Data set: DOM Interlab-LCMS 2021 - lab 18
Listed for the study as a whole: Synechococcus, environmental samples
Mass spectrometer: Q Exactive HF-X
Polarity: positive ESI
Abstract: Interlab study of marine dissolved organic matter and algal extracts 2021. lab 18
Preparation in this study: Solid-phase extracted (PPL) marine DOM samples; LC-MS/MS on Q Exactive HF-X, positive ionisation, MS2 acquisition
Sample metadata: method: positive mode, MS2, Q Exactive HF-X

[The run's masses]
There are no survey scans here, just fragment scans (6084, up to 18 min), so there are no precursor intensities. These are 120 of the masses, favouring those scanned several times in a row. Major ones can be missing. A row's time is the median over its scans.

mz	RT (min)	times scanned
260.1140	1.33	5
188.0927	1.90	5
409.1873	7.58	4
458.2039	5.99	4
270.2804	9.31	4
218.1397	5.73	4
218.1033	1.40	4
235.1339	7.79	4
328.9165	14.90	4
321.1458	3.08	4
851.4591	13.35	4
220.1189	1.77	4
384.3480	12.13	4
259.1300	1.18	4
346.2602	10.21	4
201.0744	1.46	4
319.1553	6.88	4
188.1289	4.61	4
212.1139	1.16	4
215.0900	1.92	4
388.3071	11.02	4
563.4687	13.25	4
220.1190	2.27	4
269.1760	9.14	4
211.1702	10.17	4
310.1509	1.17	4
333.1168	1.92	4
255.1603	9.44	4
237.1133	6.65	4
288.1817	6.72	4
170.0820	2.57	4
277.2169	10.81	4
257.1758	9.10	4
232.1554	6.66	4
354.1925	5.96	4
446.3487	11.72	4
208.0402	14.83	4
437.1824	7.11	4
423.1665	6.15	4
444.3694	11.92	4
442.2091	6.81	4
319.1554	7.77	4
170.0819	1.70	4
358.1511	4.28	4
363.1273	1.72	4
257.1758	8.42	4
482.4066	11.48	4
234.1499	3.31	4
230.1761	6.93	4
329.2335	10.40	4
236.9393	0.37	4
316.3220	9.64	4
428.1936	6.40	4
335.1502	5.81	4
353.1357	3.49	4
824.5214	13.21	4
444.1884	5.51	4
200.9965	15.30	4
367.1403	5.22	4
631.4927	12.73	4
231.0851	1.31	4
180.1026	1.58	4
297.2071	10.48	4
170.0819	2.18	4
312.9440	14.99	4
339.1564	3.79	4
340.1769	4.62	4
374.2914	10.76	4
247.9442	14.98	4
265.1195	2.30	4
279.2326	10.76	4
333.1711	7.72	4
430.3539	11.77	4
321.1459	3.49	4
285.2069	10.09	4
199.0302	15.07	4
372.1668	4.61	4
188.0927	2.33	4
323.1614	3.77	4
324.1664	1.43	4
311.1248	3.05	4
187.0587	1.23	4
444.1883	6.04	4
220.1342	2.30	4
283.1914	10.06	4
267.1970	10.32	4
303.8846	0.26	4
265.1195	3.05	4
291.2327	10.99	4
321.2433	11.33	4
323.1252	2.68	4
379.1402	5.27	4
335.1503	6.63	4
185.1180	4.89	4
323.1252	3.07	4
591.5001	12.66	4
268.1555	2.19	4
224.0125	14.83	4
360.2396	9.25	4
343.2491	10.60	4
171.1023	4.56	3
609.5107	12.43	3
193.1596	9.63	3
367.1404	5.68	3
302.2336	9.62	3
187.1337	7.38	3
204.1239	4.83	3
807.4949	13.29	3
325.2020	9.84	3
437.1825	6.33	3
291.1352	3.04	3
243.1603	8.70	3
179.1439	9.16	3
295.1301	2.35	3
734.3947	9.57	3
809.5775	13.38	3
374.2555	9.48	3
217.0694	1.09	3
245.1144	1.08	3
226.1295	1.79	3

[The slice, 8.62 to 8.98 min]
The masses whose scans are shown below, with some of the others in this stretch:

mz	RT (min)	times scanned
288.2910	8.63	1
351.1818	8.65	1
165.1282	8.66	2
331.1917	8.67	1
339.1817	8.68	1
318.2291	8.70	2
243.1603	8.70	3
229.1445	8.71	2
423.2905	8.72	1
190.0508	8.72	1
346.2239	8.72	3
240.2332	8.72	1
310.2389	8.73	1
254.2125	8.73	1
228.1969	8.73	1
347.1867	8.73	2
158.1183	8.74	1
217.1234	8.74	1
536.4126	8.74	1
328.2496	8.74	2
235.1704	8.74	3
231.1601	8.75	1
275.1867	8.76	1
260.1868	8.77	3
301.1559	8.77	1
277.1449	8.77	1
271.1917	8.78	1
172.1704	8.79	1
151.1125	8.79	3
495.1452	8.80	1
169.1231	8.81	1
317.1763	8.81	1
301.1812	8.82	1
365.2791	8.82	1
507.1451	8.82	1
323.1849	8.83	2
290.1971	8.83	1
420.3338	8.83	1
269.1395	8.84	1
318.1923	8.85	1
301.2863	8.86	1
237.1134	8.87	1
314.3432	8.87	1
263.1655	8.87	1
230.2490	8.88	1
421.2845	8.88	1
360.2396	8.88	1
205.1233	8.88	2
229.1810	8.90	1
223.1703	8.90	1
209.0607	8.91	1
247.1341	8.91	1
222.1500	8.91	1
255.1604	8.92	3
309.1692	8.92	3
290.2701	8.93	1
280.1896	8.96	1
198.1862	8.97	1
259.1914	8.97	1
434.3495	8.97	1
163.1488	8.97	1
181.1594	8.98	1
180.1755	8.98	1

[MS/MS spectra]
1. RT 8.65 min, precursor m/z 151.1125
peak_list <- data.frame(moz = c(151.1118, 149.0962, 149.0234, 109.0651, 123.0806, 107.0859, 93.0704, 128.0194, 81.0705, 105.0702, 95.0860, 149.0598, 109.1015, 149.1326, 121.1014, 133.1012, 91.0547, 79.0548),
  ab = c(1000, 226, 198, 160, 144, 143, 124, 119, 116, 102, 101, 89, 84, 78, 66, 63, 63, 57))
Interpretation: The ion is C10H15O+.
Peaks:
- 79.0548 = C6H7+ loss of C4H8O
- 81.0705 = C6H9+ loss of C4H6O
- 91.0547 = C7H7+ loss of C3H8O
- 93.0704 = C7H9+ loss of C3H6O
- 95.0860 = C7H11+ loss of C3H4O
- 105.0702 = C8H9+ loss of C2H6O
- 107.0859 = C8H11+ loss of C2H4O
- 109.0651 = C7H9O+ loss of C3H6
- 109.1015 = C8H13+ loss of C2H2O
- 121.1014 = C9H13+ loss of CH2O
- 123.0806 = C8H11O+ loss of C2H4
- 133.1012 = C10H13+ loss of H2O
- 151.1118 = C10H15O+ precursor

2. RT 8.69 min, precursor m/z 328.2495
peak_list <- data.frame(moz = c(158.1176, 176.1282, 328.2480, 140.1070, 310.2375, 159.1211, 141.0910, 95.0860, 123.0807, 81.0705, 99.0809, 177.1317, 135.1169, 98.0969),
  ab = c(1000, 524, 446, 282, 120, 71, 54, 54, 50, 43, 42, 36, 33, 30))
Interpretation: C18H33NO4, [M+H]+: CC(C)CC1NC(=O)CCCCCCCC(C)OC(=O)CC1O or an isomer (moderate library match).
Peaks:
- 123.0807 = C8H11O+
- 135.1169 = C10H15+ loss of C8H19NO4
- 140.1070 = C8H14NO+ loss of C10H20O3
- 158.1176 = C8H16NO2+ loss of C10H18O2
- 176.1282 = C8H18NO3+ loss of C10H16O
- 310.2375 = C18H32NO3+ loss of H2O
- 328.2480 = C18H34NO4+ precursor

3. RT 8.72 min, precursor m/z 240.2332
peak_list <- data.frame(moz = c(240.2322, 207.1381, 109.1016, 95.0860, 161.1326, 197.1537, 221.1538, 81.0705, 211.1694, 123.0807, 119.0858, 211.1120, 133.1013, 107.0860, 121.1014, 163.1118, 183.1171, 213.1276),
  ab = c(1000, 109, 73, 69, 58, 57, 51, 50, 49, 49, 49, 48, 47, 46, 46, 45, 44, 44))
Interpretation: Ion formula probably C15H30NO+.

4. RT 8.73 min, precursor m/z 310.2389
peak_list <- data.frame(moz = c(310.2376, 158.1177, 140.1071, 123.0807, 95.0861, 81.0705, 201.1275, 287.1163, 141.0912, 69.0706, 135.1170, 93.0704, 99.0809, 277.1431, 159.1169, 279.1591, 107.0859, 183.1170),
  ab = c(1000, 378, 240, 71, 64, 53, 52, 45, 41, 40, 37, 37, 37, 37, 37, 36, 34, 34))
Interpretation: Elutes with scan 2, and together they fit one molecule, C18H33NO4, as [M+H]+ there and [M+H-H2O]+ here. So this ion is probably C18H32NO3+.
Peaks:
- 69.0706 = C5H9+
- 81.0705 = C6H9+
- 93.0704 = C7H9+
- 95.0861 = C7H11+
- 99.0809 = C6H11O+
- 107.0859 = C8H11+
- 123.0807 = C8H11O+ loss of C10H21NO2
- 135.1170 = C10H15+ loss of C8H17NO3
- 140.1071 = C8H14NO+ loss of C10H18O2
- 141.0912 = C8H13O2+ loss of C10H19NO
- 158.1177 = C8H16NO2+ loss of C10H16O
- 159.1169 = C12H15+
- 310.2376 = C18H32NO3+ precursor

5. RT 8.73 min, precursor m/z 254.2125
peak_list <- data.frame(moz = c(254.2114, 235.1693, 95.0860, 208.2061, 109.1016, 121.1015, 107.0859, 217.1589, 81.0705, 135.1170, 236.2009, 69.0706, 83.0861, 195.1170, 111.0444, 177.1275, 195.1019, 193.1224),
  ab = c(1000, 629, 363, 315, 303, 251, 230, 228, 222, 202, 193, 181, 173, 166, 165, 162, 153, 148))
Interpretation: The ion is C15H28NO2+.
Peaks:
- 69.0706 = C5H9+ loss of C10H19NO2
- 81.0705 = C6H9+ loss of C9H19NO2
- 83.0861 = C6H11+ loss of C9H17NO2
- 95.0860 = C7H11+ loss of C8H17NO2
- 107.0859 = C8H11+ loss of C7H17NO2
- 109.1016 = C8H13+ loss of C7H15NO2
- 111.0444 = C6H7O2+ loss of C9H21N
- 121.1015 = C9H13+ loss of C6H15NO2
- 135.1170 = C10H15+ loss of C5H13NO2
- 177.1275 = C12H17O+
- 208.2061 = C14H26N+ loss of CH2O2
- 236.2009 = C15H26NO+ loss of H2O
- 254.2114 = C15H28NO2+ precursor

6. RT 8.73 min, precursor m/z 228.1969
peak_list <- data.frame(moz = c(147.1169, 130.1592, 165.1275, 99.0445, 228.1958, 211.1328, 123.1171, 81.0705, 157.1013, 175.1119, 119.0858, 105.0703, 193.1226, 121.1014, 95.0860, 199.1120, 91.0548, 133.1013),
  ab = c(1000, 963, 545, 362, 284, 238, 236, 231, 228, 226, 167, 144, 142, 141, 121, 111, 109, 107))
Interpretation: The ion is C13H26NO2+.
Peaks:
- 81.0705 = C6H9+ loss of C7H17NO2
- 91.0548 = C7H7+
- 95.0860 = C7H11+ loss of C6H15NO2
- 99.0445 = C5H7O2+ loss of C8H19N
- 105.0703 = C8H9+
- 119.0858 = C9H11+
- 121.1014 = C9H13+
- 123.1171 = C9H15+ loss of C4H11NO2
- 133.1013 = C10H13+
- 147.1169 = C11H15+
- 165.1275 = C11H17O+
- 228.1958 = C13H26NO2+ precursor

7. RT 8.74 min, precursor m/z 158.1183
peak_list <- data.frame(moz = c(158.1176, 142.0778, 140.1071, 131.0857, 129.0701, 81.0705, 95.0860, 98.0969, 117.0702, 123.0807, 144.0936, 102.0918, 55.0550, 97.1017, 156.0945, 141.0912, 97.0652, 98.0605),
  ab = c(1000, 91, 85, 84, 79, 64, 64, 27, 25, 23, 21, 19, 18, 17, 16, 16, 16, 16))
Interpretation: Ion C8H16NO2+, likely [M+H]+ of C8H15NO2; structure open.
Peaks:
- 55.0550 = C4H7+ loss of C4H9NO2
- 81.0705 = C6H9+ loss of C2H7NO2
- 95.0860 = C7H11+ loss of CH5NO2
- 97.0652 = C6H9O+ loss of C2H7NO
- 97.1017 = C7H13+ loss of CH3NO2
- 98.0605 = C5H8NO+ loss of C3H8O
- 98.0969 = C6H12N+ loss of C2H4O2
- 102.0918 = C5H12NO+ loss of C3H4O
- 123.0807 = C8H11O+ loss of H2O + NH3
- 140.1071 = C8H14NO+ loss of H2O
- 141.0912 = C8H13O2+ loss of NH3
- 158.1176 = C8H16NO2+ precursor

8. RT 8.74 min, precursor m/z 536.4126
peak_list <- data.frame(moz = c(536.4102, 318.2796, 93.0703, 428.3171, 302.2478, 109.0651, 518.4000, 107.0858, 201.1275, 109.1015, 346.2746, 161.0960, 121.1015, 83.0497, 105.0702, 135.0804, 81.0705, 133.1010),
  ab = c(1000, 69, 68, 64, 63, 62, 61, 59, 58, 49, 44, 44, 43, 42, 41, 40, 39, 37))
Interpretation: Ion formula probably C35H54NO3+.
Peaks:
- 81.0705 = C6H9+
- 83.0497 = C5H7O+
- 93.0703 = C7H9+
- 105.0702 = C8H9+
- 107.0858 = C8H11+
- 109.0651 = C7H9O+
- 109.1015 = C8H13+
- 121.1015 = C9H13+
- 133.1010 = C10H13+
- 135.0804 = C9H11O+
- 161.0960 = C11H13O+
- 201.1275 = C14H17O+
- 302.2478 = C20H32NO+
- 318.2796 = C21H36NO+
- 346.2746 = C22H36NO2+ loss of C13H18O
- 428.3171 = C27H42NO3+ loss of C8H12
- 518.4000 = C35H52NO2+ loss of H2O
- 536.4102 = C35H54NO3+ precursor

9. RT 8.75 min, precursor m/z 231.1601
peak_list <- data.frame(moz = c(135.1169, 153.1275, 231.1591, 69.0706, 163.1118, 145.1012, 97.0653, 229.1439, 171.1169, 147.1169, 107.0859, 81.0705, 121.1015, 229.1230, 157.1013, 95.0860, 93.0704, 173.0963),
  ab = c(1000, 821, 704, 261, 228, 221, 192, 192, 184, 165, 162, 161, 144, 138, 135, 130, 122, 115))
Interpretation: [M+H]+ of C12H22O4; a weak lead is 11-methoxy-11-oxoundecanoic acid, COC(=O)CCCCCCCCCC(=O)O or something close to it.
Ranked candidates for C12H22O4 [M+H]+:
- 0.11 11-methoxy-11-oxoundecanoic acid, COC(=O)CCCCCCCCCC(=O)O
- 0.11 Dodecanedioic acid, O=C(O)CCCCCCCCCCC(=O)O
- 0.78 something else
Peaks:
- 69.0706 = C5H9+ loss of C7H14O4
- 81.0705 = C6H9+ loss of C6H14O4
- 93.0704 = C7H9+
- 95.0860 = C7H11+ loss of C5H12O4
- 97.0653 = C6H9O+ loss of C6H14O3
- 107.0859 = C8H11+
- 121.1015 = C9H13+
- 135.1169 = C10H15+
- 145.1012 = C11H13+
- 147.1169 = C11H15+
- 153.1275 = C10H17O+ loss of C2H6O3
- 163.1118 = C11H15O+
- 231.1591 = C12H23O4+ precursor

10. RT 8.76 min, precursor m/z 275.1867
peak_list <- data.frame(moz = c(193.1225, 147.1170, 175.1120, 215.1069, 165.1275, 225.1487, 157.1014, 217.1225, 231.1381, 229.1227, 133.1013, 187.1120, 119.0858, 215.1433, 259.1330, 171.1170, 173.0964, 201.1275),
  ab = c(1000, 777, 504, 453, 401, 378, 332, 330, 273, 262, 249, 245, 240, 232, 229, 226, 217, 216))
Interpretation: Ion C14H27O5+, likely [M+H]+ of C14H26O5; structure open.
Peaks:
- 119.0858 = C9H11+
- 133.1013 = C10H13+
- 147.1170 = C11H15+
- 157.1014 = C12H13+
- 165.1275 = C11H17O+
- 171.1170 = C13H15+
- 173.0964 = C12H13O+
- 175.1120 = C12H15O+
- 187.1120 = C13H15O+
- 193.1225 = C12H17O2+
- 225.1487 = C13H21O3+

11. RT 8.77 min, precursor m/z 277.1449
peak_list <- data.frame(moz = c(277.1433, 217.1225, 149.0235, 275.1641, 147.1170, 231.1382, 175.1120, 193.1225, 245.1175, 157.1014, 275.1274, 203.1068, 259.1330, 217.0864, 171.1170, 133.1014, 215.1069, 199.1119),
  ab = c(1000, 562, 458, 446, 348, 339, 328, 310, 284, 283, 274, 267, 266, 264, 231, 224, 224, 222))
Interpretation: Ion C16H21O4+, likely [M+H]+ of C16H20O4; structure open.
Peaks:
- 133.1014 = C10H13+ loss of C6H8O4
- 147.1170 = C11H15+ loss of C5H6O4
- 149.0235 = C8H5O3+ loss of C8H16O
- 157.1014 = C12H13+ loss of C4H8O4
- 171.1170 = C13H15+ loss of C3H6O4
- 175.1120 = C12H15O+ loss of C4H6O3
- 193.1225 = C12H17O2+ loss of C4H4O2
- 199.1119 = C14H15O+ loss of C2H6O3
- 203.1068 = C13H15O2+ loss of C3H6O2
- 215.1069 = C14H15O2+ loss of C2H6O2
- 217.0864 = C13H13O3+ loss of C3H8O
- 217.1225 = C14H17O2+ loss of C2H4O2
- 231.1382 = C15H19O2+ loss of CH2O2
- 245.1175 = C15H17O3+ loss of CH4O
- 259.1330 = C16H19O3+ loss of H2O
- 277.1433 = C16H21O4+ precursor

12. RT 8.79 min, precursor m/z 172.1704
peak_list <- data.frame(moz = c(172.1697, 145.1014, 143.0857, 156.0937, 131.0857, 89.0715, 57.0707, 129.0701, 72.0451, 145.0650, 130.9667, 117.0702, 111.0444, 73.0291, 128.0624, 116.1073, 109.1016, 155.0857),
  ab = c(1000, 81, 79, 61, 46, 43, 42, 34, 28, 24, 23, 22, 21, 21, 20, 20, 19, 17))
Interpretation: Ion C10H22NO+, likely [M+H]+ of C10H21NO; structure open.

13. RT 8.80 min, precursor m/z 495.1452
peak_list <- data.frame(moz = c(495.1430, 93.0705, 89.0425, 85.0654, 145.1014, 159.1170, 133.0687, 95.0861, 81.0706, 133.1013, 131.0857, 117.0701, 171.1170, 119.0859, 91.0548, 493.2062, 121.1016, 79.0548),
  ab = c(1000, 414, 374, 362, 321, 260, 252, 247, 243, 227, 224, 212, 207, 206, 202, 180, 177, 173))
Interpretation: Low-mass fragments fit 171.1170 C13H15+, 159.1170 C12H15+, 145.1014 C11H13+, 133.1013 C10H13+, 131.0857 C10H11+, 121.1016 C9H13+, 119.0859 C9H11+, 117.0701 C9H9+, 95.0861 C7H11+, 93.0705 C7H9+, 91.0548 C7H7+, 85.0654 C5H9O+, 81.0706 C6H9+, 79.0548 C6H7+. Commonly read as 91.0548 (benzyl or tropylium), though other structures fit. Ranked ion formulas (unconfirmed): C22H27N2O9S+, score 0.12.

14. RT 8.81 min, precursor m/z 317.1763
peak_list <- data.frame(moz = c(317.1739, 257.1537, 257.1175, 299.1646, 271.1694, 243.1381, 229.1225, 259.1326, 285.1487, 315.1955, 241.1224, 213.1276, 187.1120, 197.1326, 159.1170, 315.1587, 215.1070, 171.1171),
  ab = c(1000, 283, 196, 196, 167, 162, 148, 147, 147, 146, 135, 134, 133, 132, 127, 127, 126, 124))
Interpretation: The ion is C19H25O4+.
Peaks:
- 159.1170 = C12H15+ loss of C7H10O4
- 171.1171 = C13H15+ loss of C6H10O4
- 187.1120 = C13H15O+ loss of C6H10O3
- 197.1326 = C15H17+ loss of C4H8O4
- 213.1276 = C15H17O+ loss of C4H8O3
- 215.1070 = C14H15O2+ loss of C5H10O2
- 229.1225 = C15H17O2+ loss of C4H8O2
- 241.1224 = C16H17O2+ loss of C3H8O2
- 243.1381 = C16H19O2+ loss of C3H6O2
- 257.1175 = C16H17O3+ loss of C3H8O
- 257.1537 = C17H21O2+ loss of C2H4O2
- 259.1326 = C16H19O3+ loss of C3H6O
- 271.1694 = C18H23O2+ loss of CH2O2
- 285.1487 = C18H21O3+ loss of CH4O
- 299.1646 = C19H23O3+ loss of H2O
- 317.1739 = C19H25O4+ precursor

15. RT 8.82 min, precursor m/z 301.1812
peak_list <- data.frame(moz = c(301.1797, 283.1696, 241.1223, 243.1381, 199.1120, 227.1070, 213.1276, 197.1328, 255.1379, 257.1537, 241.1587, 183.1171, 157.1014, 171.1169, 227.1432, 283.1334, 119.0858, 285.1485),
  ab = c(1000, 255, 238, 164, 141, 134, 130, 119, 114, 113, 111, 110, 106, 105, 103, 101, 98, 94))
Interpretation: The ion is C19H25O3+.
Peaks:
- 119.0858 = C9H11+ loss of C10H14O3
- 157.1014 = C12H13+ loss of C7H12O3
- 171.1169 = C13H15+ loss of C6H10O3
- 183.1171 = C14H15+ loss of C5H10O3
- 197.1328 = C15H17+ loss of C4H8O3
- 199.1120 = C14H15O+ loss of C5H10O2
- 213.1276 = C15H17O+ loss of C4H8O2
- 227.1070 = C15H15O2+ loss of C4H10O
- 227.1432 = C16H19O+ loss of C3H6O2
- 241.1223 = C16H17O2+ loss of C3H8O
- 241.1587 = C17H21O+ loss of C2H4O2
- 243.1381 = C16H19O2+ loss of C3H6O
- 255.1379 = C17H19O2+ loss of C2H6O
- 257.1537 = C17H21O2+ loss of C2H4O
- 283.1696 = C19H23O2+ loss of H2O
- 285.1485 = C18H21O3+ loss of CH4
- 301.1797 = C19H25O3+ precursor

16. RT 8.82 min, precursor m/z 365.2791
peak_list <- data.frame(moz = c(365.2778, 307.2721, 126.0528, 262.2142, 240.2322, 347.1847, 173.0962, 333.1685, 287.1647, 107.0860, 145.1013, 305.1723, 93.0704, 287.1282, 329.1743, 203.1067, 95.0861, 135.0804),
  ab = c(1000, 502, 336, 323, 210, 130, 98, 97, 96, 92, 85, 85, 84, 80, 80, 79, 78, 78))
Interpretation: Low-mass fragments fit 145.1013 C11H13+, 107.0860 C8H11+, 95.0861 C7H11+, 93.0704 C7H9+.

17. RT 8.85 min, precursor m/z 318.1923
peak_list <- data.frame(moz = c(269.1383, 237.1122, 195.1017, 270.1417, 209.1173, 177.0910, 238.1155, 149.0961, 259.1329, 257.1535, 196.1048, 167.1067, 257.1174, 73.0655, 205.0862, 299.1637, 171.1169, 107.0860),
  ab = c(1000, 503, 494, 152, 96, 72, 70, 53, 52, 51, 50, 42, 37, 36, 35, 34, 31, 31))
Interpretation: Ion C15H28NO6+, likely [M+NH4]+ of C15H24O6; structure open.
Peaks:
- 149.0961 = C10H13O+
- 167.1067 = C10H15O2+ loss of C5H13NO4
- 209.1173 = C12H17O3+
- 237.1122 = C13H17O4+
- 269.1383 = C14H21O5+

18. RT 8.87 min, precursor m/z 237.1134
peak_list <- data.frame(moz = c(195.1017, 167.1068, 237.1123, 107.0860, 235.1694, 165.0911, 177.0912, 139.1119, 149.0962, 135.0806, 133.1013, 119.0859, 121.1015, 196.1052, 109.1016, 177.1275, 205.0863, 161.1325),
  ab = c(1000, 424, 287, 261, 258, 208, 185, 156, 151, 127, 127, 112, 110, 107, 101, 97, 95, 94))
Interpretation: The ion is C13H17O4+.
Peaks:
- 107.0860 = C8H11+ loss of C5H6O4
- 109.1016 = C8H13+ loss of C5H4O4
- 119.0859 = C9H11+ loss of C4H6O4
- 121.1015 = C9H13+ loss of C4H4O4
- 133.1013 = C10H13+ loss of C3H4O4
- 135.0806 = C9H11O+ loss of C4H6O3
- 139.1119 = C9H15O+ loss of C4H2O3
- 149.0962 = C10H13O+ loss of C3H4O3
- 165.0911 = C10H13O2+ loss of C3H4O2
- 167.1068 = C10H15O2+ loss of C3H2O2
- 177.0912 = C11H13O2+ loss of C2H4O2
- 195.1017 = C11H15O3+ loss of C2H2O
- 205.0863 = C12H13O3+ loss of CH4O
- 237.1123 = C13H17O4+ precursor

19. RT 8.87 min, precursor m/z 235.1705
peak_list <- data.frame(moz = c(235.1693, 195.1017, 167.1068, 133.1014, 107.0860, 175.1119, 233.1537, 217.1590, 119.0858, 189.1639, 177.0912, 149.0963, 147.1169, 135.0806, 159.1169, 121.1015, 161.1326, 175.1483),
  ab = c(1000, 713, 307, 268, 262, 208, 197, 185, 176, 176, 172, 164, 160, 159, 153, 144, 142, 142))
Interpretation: Ion C15H23O2+, likely [M+H]+ of C15H22O2; structure open.
Peaks:
- 107.0860 = C8H11+ loss of C7H12O2
- 119.0858 = C9H11+ loss of C6H12O2
- 121.1015 = C9H13+ loss of C6H10O2
- 133.1014 = C10H13+ loss of C5H10O2
- 135.0806 = C9H11O+ loss of C6H12O
- 147.1169 = C11H15+ loss of C4H8O2
- 149.0963 = C10H13O+ loss of C5H10O
- 159.1169 = C12H15+ loss of C3H8O2
- 161.1326 = C12H17+ loss of C3H6O2
- 167.1068 = C10H15O2+ loss of C5H8
- 175.1119 = C12H15O+ loss of C3H8O
- 175.1483 = C13H19+ loss of C2H4O2
- 177.0912 = C11H13O2+ loss of C4H10
- 189.1639 = C14H21+ loss of CH2O2
- 217.1590 = C15H21O+ loss of H2O
- 235.1693 = C15H23O2+ precursor

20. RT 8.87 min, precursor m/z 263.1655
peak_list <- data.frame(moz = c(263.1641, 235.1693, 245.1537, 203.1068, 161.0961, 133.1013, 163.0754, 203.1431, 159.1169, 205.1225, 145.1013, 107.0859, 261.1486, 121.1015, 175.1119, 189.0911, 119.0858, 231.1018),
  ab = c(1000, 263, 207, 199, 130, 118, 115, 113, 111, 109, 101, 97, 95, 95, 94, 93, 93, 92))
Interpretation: The ion is C16H23O3+.
Peaks:
- 107.0859 = C8H11+ loss of C8H12O3
- 119.0858 = C9H11+ loss of C7H12O3
- 121.1015 = C9H13+ loss of C7H10O3
- 133.1013 = C10H13+ loss of C6H10O3
- 145.1013 = C11H13+ loss of C5H10O3
- 159.1169 = C12H15+ loss of C4H8O3
- 161.0961 = C11H13O+ loss of C5H10O2
- 163.0754 = C10H11O2+ loss of C6H12O
- 175.1119 = C12H15O+ loss of C4H8O2
- 189.0911 = C12H13O2+ loss of C4H10O
- 203.1068 = C13H15O2+ loss of C3H8O
- 203.1431 = C14H19O+ loss of C2H4O2
- 205.1225 = C13H17O2+ loss of C3H6O
- 235.1693 = C15H23O2+ loss of CO
- 245.1537 = C16H21O2+ loss of H2O
- 263.1641 = C16H23O3+ precursor

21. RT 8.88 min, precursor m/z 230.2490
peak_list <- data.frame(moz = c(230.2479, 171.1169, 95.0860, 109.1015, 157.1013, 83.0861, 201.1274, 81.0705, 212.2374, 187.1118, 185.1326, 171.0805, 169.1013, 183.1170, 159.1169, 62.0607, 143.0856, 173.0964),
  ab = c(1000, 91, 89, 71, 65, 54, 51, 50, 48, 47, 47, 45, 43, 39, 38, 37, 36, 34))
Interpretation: Ion formula probably C14H32NO+.

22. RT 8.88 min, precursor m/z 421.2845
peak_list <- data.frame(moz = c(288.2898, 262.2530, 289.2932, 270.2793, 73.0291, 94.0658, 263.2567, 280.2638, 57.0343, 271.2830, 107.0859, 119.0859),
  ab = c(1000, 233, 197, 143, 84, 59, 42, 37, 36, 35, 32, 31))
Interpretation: Low-mass fragments fit 94.0658 C6H8N+, 73.0291 C3H5O2+.

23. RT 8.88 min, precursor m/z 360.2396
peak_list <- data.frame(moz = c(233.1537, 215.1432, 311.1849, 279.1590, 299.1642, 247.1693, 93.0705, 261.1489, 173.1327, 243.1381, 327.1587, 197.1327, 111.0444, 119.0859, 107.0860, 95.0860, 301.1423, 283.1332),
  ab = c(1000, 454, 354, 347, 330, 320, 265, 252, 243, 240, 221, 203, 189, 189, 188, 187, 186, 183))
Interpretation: Ion formula probably C18H34NO6+.
Peaks:
- 93.0705 = C7H9+
- 95.0860 = C7H11+
- 107.0860 = C8H11+
- 111.0444 = C6H7O2+
- 119.0859 = C9H11+
- 173.1327 = C13H17+
- 197.1327 = C15H17+
- 215.1432 = C15H19O+
- 233.1537 = C15H21O2+
- 243.1381 = C16H19O2+
- 247.1693 = C16H23O2+
- 261.1489 = C16H21O3+
- 279.1590 = C16H23O4+
- 311.1849 = C17H27O5+

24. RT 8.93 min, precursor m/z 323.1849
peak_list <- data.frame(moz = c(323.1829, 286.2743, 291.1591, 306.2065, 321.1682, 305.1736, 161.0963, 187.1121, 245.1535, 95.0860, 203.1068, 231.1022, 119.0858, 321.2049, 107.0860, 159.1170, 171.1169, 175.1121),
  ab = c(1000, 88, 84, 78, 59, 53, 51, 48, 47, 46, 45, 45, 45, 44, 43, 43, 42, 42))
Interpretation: Ion formula probably C16H28NaO5+. Another ion of the same compound would help confirm this.
Peaks:
- 95.0860 = C7H11+
- 107.0860 = C8H11+
- 119.0858 = C9H11+
- 159.1170 = C12H15+
- 161.0963 = C11H13O+
- 171.1169 = C13H15+
- 175.1121 = C12H15O+
- 187.1121 = C13H15O+
- 203.1068 = C13H15O2+
- 245.1535 = C16H21O2+
- 291.1591 = C15H24NaO4+ loss of CH4O
- 305.1736 = C16H26NaO4+ loss of H2O
- 323.1829 = C16H28NaO5+ precursor

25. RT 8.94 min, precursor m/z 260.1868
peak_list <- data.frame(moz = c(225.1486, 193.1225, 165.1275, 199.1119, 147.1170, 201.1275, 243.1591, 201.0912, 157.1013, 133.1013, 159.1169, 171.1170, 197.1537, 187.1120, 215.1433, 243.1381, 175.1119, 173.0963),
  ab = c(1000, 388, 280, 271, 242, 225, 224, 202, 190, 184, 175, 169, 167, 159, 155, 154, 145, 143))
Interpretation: Ion C13H26NO4+, likely [M+NH4]+ of C13H22O4; structure open.
Peaks:
- 133.1013 = C10H13+
- 147.1170 = C11H15+
- 157.1013 = C12H13+
- 159.1169 = C12H15+
- 165.1275 = C11H17O+
- 171.1170 = C13H15+
- 175.1119 = C12H15O+
- 193.1225 = C12H17O2+
- 197.1537 = C12H21O2+ loss of CH5NO2
- 225.1486 = C13H21O3+ loss of H2O + NH3
- 243.1591 = C13H23O4+ loss of NH3

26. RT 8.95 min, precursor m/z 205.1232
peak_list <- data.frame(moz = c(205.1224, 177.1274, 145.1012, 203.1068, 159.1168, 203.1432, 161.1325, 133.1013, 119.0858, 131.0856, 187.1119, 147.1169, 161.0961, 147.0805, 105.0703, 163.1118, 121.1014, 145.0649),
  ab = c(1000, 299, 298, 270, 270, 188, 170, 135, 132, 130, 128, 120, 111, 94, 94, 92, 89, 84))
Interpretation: The ion is C13H17O2+.
Peaks:
- 105.0703 = C8H9+ loss of C5H8O2
- 119.0858 = C9H11+ loss of C4H6O2
- 121.1014 = C9H13+ loss of C4H4O2
- 131.0856 = C10H11+ loss of C3H6O2
- 133.1013 = C10H13+ loss of C3H4O2
- 145.0649 = C10H9O+ loss of C3H8O
- 145.1012 = C11H13+ loss of C2H4O2
- 147.0805 = C10H11O+ loss of C3H6O
- 147.1169 = C11H15+ loss of C2H2O2
- 159.1168 = C12H15+ loss of CH2O2
- 161.0961 = C11H13O+ loss of C2H4O
- 161.1325 = C12H17+ loss of CO2
- 163.1118 = C11H15O+ loss of C2H2O
- 177.1274 = C12H17O+ loss of CO
- 187.1119 = C13H15O+ loss of H2O
- 205.1224 = C13H17O2+ precursor

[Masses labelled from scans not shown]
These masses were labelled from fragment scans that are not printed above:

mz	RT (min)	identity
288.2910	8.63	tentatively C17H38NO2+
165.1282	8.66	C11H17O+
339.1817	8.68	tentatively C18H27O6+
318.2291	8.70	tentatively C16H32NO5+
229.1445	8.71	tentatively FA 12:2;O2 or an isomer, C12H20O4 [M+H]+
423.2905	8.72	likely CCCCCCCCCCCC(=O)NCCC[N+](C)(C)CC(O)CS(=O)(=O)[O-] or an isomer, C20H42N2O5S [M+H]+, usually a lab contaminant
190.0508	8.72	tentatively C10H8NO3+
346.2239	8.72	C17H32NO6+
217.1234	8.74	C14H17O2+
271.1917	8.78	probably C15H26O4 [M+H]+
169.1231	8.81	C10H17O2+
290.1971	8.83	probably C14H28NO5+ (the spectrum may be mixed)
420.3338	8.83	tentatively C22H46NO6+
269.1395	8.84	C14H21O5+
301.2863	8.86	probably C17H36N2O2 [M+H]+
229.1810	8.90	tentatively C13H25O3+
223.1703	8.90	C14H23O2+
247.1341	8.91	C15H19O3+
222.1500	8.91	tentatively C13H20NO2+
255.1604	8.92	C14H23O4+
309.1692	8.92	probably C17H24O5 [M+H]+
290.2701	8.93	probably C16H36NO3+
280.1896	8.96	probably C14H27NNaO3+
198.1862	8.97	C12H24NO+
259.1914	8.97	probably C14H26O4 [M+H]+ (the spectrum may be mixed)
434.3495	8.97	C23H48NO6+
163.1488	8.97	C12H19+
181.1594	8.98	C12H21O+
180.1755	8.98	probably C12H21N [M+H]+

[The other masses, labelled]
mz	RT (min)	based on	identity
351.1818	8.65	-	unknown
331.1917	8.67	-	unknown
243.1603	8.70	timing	probably [M+H]+ of the molecule that gives 260.1868 (C13H22O4)
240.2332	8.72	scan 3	tentatively C15H30NO+
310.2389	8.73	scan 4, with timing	probably [M+H-H2O]+ of the molecule that gives 328.2496 (tentatively CC(C)CC1NC(=O)CCCCCCCC(C)OC(=O)CC1O or an isomer)
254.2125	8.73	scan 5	C15H28NO2+
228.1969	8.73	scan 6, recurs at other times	C13H26NO2+ (perhaps background, or a peak's tail)
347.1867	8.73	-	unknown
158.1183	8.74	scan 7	probably C8H15NO2 [M+H]+
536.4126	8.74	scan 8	tentatively C35H54NO3+
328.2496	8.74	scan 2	tentatively CC(C)CC1NC(=O)CCCCCCCC(C)OC(=O)CC1O or an isomer, C18H33NO4 [M+H]+
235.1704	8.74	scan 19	probably C15H22O2 [M+H]+
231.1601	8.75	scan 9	tentatively 11-methoxy-11-oxoundecanoic acid or an isomer, C12H22O4 [M+H]+
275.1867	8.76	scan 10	probably C14H26O5 [M+H]+
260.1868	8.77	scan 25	probably C13H22O4 [M+NH4]+
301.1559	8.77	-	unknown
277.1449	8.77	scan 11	probably C16H20O4 [M+H]+
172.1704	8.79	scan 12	probably C10H21NO [M+H]+
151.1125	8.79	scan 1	C10H15O+
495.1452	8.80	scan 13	unknown
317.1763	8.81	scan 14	C19H25O4+
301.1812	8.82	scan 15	C19H25O3+
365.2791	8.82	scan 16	unknown
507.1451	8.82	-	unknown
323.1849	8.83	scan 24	tentatively C16H28NaO5+
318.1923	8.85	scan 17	probably C15H24O6 [M+NH4]+
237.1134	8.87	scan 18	C13H17O4+
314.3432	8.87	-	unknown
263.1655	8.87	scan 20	C16H23O3+
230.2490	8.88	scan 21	tentatively C14H32NO+
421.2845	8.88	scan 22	unknown
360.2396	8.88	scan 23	tentatively C18H34NO6+
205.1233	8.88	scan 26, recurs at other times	C13H17O2+ (perhaps background, or a peak's tail)
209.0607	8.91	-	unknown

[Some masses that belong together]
- At 8.74 min, 2 masses probably come from one molecule, tentatively CC(C)CC1NC(=O)CCCCCCCC(C)OC(=O)CC1O or an isomer (C18H33NO4): 328.2496 [M+H]+ and 310.2389 [M+H-H2O]+.
- At 8.77 min, 2 masses probably come from one molecule, C13H22O4: 260.1868 [M+NH4]+ and 243.1603 [M+H]+.